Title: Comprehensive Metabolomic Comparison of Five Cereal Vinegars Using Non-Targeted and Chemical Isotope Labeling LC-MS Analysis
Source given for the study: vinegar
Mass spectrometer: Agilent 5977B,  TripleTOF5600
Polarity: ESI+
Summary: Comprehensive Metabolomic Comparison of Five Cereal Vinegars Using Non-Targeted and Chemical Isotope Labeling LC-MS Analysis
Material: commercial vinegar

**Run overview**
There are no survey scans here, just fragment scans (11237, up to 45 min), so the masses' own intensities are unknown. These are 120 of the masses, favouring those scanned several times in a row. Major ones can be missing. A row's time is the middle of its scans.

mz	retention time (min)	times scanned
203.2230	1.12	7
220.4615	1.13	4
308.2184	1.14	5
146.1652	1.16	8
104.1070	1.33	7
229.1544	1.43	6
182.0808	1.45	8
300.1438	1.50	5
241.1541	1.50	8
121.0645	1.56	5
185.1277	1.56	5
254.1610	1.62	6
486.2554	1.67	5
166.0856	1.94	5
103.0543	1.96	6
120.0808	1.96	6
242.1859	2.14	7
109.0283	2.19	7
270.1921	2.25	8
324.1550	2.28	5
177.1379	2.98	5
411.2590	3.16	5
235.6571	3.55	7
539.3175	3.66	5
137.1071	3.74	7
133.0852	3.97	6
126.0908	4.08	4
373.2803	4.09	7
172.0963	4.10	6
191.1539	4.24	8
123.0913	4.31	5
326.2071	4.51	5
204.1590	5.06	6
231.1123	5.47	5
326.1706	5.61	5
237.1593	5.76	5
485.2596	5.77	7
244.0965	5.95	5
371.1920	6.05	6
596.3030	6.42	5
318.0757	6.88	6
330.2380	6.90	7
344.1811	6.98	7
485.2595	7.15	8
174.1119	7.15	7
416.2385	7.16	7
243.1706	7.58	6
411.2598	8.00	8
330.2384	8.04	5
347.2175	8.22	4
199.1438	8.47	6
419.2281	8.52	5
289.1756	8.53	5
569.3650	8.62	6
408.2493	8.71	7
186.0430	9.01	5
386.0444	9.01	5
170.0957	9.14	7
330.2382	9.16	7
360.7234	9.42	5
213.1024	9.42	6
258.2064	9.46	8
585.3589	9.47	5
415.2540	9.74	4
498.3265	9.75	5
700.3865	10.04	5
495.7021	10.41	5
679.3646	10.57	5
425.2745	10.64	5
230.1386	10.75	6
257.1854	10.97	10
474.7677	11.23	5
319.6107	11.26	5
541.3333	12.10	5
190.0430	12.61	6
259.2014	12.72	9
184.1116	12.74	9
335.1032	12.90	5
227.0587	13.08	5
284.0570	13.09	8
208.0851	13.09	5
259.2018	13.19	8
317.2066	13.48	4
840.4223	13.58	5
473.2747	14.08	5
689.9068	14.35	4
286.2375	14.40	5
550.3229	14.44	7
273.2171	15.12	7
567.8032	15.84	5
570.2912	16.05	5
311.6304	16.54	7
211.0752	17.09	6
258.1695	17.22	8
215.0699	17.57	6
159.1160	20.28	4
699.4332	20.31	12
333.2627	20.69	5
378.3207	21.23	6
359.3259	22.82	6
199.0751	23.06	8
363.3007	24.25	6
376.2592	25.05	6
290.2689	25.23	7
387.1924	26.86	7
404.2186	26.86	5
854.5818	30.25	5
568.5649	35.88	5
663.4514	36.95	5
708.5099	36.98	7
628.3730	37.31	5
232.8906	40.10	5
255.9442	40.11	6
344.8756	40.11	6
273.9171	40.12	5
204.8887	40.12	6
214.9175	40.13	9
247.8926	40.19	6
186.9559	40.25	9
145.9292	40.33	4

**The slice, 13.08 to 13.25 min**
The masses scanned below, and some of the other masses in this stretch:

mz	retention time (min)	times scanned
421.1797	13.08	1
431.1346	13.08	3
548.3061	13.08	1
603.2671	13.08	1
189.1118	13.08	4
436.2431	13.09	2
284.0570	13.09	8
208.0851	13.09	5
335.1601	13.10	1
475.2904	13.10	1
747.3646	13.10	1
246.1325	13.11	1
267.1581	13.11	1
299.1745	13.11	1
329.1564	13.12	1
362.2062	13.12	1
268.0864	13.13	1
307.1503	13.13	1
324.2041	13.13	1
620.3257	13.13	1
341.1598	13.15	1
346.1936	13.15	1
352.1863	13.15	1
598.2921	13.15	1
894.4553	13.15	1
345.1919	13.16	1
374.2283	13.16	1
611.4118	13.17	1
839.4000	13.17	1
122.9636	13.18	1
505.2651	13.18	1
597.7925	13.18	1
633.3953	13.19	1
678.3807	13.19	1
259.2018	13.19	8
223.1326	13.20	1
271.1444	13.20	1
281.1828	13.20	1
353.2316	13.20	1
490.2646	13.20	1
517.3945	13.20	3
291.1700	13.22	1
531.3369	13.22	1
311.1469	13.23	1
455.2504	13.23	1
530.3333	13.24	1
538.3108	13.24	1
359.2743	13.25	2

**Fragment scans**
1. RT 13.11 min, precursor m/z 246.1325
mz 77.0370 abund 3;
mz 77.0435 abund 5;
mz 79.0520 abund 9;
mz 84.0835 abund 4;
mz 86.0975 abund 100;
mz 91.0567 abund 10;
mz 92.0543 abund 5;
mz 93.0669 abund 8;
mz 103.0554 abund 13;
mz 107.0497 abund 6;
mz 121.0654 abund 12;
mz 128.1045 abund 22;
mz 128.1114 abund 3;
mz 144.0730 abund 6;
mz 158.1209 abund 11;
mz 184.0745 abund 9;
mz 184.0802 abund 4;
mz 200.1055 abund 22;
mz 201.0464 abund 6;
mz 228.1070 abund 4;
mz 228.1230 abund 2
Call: Tentative composition C11H20NO5+. This spectrum alone may not be enough to confirm it.
Peak formulas, by exact mass: 86.0975 C5H12N+ | 103.0554 C8H7+ | 107.0497 C7H7O+ | 121.0654 C8H9O+

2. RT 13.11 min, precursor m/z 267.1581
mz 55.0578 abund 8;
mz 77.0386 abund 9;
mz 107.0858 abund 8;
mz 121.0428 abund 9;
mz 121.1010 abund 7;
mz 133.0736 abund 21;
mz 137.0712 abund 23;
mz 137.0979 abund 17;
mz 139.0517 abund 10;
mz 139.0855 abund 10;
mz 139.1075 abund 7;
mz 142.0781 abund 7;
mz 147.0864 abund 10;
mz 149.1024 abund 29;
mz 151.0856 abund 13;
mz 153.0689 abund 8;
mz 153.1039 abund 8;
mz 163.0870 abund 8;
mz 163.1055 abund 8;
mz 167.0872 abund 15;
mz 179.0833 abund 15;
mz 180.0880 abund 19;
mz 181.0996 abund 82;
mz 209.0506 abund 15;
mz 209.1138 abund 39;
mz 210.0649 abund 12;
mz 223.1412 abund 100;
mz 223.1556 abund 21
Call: Low-mass fragments fit 121.1010 C9H13+, 107.0858 C8H11+, 77.0386 C6H5+.

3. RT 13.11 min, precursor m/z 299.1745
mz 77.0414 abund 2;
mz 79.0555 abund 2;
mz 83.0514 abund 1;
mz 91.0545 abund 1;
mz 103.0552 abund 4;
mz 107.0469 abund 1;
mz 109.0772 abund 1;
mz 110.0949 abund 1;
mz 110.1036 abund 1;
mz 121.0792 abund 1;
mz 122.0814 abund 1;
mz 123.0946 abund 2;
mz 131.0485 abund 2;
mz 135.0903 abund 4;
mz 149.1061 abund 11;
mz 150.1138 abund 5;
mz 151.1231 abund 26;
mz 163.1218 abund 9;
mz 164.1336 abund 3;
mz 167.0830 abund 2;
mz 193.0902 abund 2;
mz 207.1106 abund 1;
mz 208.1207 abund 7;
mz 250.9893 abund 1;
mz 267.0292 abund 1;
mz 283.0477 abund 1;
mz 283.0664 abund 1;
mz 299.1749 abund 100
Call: Low-mass fragments fit 151.1231 C9H15N2+, 103.0552 C8H7+, 91.0545 C7H7+.

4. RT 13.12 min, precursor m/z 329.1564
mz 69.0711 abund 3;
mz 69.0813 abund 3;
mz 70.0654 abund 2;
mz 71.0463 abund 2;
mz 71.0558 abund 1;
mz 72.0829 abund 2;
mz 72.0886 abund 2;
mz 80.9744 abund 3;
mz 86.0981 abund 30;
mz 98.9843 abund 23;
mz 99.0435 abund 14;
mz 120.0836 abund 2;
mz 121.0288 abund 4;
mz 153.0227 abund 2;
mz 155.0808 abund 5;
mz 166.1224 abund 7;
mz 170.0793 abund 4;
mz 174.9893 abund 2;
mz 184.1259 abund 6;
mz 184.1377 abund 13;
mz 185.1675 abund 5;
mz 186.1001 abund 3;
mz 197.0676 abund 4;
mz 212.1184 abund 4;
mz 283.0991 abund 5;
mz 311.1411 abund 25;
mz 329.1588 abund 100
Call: Low-mass fragments fit 70.0654 C4H8N+, 69.0711 C5H9+.

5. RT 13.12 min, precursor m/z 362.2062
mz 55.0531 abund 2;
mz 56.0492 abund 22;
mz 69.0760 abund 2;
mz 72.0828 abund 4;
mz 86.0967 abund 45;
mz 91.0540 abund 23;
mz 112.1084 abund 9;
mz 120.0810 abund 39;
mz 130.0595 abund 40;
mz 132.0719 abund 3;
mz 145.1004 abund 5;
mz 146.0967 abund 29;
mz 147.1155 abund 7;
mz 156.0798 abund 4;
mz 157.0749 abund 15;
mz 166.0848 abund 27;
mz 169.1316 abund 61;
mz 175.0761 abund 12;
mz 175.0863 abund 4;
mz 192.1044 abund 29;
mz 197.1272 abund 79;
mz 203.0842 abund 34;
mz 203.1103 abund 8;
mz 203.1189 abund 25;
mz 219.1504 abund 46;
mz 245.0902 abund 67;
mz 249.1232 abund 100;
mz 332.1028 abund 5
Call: Low-mass fragments fit 146.0967 C10H12N+, 120.0810 C8H10N+, 91.0540 C7H7+, 86.0967 C5H12N+, 56.0492 C3H6N+.

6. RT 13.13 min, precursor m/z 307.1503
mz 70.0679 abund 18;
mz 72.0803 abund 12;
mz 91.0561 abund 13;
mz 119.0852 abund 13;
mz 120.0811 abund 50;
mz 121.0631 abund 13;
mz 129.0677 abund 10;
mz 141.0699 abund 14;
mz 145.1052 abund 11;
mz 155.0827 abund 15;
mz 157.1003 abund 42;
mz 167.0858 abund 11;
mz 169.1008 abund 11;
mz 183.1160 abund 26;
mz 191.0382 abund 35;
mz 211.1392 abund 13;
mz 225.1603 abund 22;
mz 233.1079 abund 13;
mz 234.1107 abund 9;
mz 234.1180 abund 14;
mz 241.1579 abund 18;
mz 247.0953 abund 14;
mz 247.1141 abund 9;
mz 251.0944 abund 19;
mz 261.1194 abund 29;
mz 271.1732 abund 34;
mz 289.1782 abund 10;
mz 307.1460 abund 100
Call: Low-mass fragments fit 141.0699 C11H9+, 119.0852 C9H11+, 72.0803 C4H10N+.

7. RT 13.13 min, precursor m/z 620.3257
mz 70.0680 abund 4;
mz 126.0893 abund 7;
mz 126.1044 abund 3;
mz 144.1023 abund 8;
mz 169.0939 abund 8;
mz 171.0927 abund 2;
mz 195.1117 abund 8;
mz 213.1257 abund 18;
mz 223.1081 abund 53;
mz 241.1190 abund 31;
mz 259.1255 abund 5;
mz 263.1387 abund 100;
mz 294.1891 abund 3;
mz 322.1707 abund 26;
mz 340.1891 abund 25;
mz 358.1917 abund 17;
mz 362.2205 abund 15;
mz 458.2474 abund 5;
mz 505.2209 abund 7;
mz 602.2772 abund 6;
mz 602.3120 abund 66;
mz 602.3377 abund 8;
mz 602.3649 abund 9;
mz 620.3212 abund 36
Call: C30H46N5O9+; most likely C30H45N5O9 as [M+H]+. No structure assigned.
Peak formulas, by exact mass: 144.1023 C7H14NO2+ | 213.1257 C13H15N3+• | 223.1081 C11H15N2O3+ | 241.1190 C11H17N2O4+ | 259.1255 C6H19N4O7+ | 263.1387 C14H19N2O3+ | 322.1707 C11H24N5O6+ | 358.1917 C11H28N5O8+ | 362.2205 C18H28N5O3+ | 505.2209 C25H33N2O9+

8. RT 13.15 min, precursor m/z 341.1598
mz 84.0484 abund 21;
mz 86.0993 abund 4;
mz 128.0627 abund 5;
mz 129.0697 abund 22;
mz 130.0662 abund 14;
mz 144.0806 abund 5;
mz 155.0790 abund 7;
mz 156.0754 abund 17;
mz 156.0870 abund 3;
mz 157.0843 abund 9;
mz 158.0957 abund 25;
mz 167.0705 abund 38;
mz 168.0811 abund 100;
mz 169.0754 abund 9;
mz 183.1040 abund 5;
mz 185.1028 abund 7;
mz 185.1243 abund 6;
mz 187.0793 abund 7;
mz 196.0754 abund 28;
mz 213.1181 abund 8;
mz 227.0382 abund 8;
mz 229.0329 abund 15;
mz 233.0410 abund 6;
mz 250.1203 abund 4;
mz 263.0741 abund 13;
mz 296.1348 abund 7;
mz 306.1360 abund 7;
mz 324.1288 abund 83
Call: Tentative composition C18H21N4O3+.
Peak formulas, by exact mass: 129.0697 C10H9+ | 130.0662 C9H8N+ | 144.0806 C10H10N+ | 158.0957 C11H12N+ | 167.0705 C9H11O3+ | 168.0811 C12H10N+ | 185.1028 C7H13N4O2+ | 196.0754 C13H10NO+ | 250.1203 C12H16N3O3+ (loss of C6H5N)

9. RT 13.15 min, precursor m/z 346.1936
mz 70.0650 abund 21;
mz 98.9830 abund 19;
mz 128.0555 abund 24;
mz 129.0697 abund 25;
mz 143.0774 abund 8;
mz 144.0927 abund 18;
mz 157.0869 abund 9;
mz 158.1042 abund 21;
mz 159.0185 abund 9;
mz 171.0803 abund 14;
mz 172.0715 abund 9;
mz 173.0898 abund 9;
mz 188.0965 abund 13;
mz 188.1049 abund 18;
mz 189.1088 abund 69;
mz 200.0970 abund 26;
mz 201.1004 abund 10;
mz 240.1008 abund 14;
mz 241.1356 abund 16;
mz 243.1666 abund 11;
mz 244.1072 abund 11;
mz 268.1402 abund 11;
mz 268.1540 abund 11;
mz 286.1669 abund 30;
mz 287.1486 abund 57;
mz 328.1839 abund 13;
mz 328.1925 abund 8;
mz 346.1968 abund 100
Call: Neutral losses: H2O to 328.1839. Low-mass fragments fit 129.0697 C10H9+, 70.0650 C4H8N+.

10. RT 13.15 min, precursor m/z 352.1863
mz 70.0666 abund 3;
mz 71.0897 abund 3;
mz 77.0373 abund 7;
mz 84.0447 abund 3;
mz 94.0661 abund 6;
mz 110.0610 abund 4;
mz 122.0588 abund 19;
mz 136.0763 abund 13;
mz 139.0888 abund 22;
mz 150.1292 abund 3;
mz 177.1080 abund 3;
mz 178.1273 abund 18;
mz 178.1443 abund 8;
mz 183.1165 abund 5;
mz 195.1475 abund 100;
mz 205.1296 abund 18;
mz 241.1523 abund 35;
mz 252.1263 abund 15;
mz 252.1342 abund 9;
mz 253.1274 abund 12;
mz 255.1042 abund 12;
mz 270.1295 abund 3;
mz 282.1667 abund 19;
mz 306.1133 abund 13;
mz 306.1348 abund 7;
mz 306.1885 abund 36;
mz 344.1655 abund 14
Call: Low-mass fragments fit 136.0763 C8H10NO+, 94.0661 C6H8N+.

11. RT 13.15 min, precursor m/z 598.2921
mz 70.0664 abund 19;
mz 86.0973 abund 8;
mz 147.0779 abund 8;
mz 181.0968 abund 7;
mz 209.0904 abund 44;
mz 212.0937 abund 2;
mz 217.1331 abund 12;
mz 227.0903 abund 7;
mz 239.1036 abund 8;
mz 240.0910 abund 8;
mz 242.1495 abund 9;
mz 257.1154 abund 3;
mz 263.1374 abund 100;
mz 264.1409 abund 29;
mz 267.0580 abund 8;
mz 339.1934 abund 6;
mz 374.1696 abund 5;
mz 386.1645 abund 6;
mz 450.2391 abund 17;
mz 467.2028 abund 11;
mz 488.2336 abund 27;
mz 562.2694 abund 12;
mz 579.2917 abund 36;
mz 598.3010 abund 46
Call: Low-mass fragments fit 86.0973 C5H12N+, 70.0664 C4H8N+.

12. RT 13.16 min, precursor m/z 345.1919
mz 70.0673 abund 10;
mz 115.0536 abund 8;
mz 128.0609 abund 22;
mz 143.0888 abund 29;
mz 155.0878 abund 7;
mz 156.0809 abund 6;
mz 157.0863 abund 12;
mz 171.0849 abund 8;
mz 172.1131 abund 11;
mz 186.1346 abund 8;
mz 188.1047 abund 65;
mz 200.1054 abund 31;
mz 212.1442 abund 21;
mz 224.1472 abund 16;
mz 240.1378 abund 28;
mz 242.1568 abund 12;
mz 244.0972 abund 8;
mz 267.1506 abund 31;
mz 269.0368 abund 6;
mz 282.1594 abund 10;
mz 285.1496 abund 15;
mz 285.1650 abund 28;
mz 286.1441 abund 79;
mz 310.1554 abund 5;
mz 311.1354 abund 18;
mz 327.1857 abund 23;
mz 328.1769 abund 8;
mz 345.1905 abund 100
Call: Ranked ion formulas (unconfirmed): C18H25N4O3+ 0.12. Low-mass fragments fit 172.1131 C12H14N+, 156.0809 C11H10N+.

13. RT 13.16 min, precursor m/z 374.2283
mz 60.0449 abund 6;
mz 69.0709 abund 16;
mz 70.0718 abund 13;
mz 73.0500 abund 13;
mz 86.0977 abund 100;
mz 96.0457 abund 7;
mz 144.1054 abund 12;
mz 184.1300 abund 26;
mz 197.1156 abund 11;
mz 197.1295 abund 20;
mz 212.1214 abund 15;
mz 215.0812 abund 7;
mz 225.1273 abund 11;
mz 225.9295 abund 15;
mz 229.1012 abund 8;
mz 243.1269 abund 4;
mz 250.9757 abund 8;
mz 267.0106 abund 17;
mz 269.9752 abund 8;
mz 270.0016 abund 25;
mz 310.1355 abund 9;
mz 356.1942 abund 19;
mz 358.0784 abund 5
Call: Tentative composition C17H32N3O6+. A better scan would help confirm this.

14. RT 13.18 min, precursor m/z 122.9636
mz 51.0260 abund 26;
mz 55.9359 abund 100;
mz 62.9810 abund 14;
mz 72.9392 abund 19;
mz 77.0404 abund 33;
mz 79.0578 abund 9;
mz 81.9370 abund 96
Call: Likely inorganic or metal-containing ion.

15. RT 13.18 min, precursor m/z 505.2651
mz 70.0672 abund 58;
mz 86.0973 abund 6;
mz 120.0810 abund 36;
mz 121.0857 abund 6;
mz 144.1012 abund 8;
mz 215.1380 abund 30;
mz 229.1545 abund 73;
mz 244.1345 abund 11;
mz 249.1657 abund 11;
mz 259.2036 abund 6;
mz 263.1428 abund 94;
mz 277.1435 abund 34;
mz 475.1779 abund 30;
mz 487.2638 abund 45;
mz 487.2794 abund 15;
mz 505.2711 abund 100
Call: Low-mass fragments fit 120.0810 C8H10N+, 86.0973 C5H12N+.

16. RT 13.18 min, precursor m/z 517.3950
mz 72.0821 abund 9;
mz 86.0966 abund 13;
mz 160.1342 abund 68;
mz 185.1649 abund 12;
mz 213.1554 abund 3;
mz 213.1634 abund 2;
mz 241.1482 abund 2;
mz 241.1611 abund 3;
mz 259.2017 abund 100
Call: The ion is C26H53N4O6+.
Peak formulas, by exact mass: 86.0966 C5H12N+ | 160.1342 C8H18NO2+ | 185.1649 C10H21N2O+ | 259.2017 C13H27N2O3+

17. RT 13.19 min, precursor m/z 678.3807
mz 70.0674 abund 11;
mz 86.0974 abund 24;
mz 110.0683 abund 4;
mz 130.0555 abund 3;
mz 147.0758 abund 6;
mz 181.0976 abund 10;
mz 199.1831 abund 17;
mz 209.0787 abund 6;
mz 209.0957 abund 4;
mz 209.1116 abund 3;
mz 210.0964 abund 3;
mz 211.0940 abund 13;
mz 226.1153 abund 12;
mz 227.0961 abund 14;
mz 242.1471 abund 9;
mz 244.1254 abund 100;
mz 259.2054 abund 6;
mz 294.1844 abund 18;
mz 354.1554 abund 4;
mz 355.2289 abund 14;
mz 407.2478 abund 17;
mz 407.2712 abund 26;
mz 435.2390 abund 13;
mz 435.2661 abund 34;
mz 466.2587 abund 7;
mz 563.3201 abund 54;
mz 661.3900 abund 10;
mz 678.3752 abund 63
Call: Low-mass fragments fit 147.0758 C5H11N2O3+, 86.0974 C5H12N+.

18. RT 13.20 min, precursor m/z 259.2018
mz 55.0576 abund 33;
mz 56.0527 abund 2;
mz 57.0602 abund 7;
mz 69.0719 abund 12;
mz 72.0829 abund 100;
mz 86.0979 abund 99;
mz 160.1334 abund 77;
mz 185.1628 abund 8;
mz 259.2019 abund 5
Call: The ion is C13H27N2O3+. Possibly formed in the source.

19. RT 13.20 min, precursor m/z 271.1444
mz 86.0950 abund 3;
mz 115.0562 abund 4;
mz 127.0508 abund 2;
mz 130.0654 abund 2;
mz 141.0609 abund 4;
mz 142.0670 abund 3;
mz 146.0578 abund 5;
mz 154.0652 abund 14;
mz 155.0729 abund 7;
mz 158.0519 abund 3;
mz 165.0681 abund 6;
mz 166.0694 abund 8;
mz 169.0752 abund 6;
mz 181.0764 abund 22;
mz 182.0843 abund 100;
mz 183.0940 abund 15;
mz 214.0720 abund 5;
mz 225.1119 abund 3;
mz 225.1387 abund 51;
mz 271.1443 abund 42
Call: C16H19N2O2+; most likely C16H18N2O2 as [M+H]+. No structure assigned.
Peak formulas, by exact mass: 154.0652 C11H8N+ | 169.0752 C11H9N2+ | 181.0764 C12H9N2+ (loss of C4H10O2) | 182.0843 C12H10N2+• | 225.1387 C15H17N2+ (loss of CH2O2) | 271.1443 C16H19N2O2+ precursor

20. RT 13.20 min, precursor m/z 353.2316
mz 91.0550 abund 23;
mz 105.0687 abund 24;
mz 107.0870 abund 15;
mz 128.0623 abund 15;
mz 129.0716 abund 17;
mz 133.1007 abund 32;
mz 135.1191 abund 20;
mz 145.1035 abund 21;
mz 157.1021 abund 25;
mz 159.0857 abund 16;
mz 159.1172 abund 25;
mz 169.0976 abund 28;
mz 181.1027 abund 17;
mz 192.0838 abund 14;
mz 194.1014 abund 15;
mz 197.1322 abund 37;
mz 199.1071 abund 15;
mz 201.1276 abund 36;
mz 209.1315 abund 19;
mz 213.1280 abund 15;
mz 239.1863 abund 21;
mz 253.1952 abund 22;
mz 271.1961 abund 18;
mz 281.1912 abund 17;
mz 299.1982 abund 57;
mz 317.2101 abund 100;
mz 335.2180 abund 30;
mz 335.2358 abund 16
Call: The ion is C20H33O5+.

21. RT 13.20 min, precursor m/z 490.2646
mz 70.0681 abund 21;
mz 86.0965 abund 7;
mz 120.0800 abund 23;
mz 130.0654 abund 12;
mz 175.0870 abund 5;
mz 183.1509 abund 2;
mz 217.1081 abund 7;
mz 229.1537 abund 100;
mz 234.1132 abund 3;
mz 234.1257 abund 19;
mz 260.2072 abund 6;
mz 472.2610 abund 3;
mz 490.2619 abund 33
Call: The ion is C24H36N5O6+.
Peak formulas, by exact mass: 86.0965 C5H12N+ | 120.0800 C8H10N+ | 130.0654 C9H8N+ | 175.0870 C10H11N2O+ | 260.2072 C11H26N5O2+ | 490.2619 C24H36N5O6+ precursor

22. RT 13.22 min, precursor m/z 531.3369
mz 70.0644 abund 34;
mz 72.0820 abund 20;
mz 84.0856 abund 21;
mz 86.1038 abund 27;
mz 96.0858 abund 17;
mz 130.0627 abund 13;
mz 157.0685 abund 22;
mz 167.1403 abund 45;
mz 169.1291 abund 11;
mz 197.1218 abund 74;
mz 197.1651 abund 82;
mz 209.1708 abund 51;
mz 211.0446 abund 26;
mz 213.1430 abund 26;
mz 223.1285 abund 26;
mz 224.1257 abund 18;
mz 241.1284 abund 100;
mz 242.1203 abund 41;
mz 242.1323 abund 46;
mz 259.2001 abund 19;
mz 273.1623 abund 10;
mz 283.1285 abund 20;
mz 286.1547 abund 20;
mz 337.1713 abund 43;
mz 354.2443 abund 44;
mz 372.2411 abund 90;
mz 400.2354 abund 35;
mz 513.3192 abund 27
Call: Low-mass fragments fit 72.0820 C4H10N+, 70.0644 C4H8N+.

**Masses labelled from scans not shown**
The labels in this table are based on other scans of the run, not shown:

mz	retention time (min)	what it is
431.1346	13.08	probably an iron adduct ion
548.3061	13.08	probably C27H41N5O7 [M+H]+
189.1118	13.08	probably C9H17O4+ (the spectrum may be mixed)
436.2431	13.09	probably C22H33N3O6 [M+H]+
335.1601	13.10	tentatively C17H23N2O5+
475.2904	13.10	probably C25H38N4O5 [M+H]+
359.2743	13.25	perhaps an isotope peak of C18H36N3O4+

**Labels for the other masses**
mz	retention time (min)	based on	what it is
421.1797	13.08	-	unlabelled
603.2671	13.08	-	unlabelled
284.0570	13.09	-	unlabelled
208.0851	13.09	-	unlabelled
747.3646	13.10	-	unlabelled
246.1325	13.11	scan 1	tentatively C11H20NO5+
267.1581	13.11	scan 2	unlabelled
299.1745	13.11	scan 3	unlabelled
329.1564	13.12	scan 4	unlabelled
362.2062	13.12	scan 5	unlabelled
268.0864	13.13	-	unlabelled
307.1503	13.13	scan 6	unlabelled
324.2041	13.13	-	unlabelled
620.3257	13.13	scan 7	probably C30H45N5O9 [M+H]+
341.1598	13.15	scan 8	tentatively C18H21N4O3+
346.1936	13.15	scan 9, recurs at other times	unlabelled (perhaps background, or a peak's tail)
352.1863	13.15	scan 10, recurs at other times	unlabelled (perhaps background, or a peak's tail)
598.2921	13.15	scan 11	unlabelled
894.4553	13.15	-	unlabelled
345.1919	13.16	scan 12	unlabelled
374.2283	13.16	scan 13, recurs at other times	tentatively C17H32N3O6+ (perhaps background, or a peak's tail)
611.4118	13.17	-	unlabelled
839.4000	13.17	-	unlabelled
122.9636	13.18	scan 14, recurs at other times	probably an inorganic or metal-containing ion (perhaps background, or a peak's tail)
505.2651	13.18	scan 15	unlabelled
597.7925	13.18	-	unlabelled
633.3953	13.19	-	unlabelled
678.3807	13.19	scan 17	unlabelled
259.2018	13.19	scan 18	probably C13H27N2O3+
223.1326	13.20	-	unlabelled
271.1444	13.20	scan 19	probably C16H18N2O2 [M+H]+
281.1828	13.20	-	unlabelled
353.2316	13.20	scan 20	probably C20H33O5+
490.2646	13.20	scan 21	C24H36N5O6+
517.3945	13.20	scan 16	C26H53N4O6+
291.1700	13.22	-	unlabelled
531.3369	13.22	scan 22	unlabelled
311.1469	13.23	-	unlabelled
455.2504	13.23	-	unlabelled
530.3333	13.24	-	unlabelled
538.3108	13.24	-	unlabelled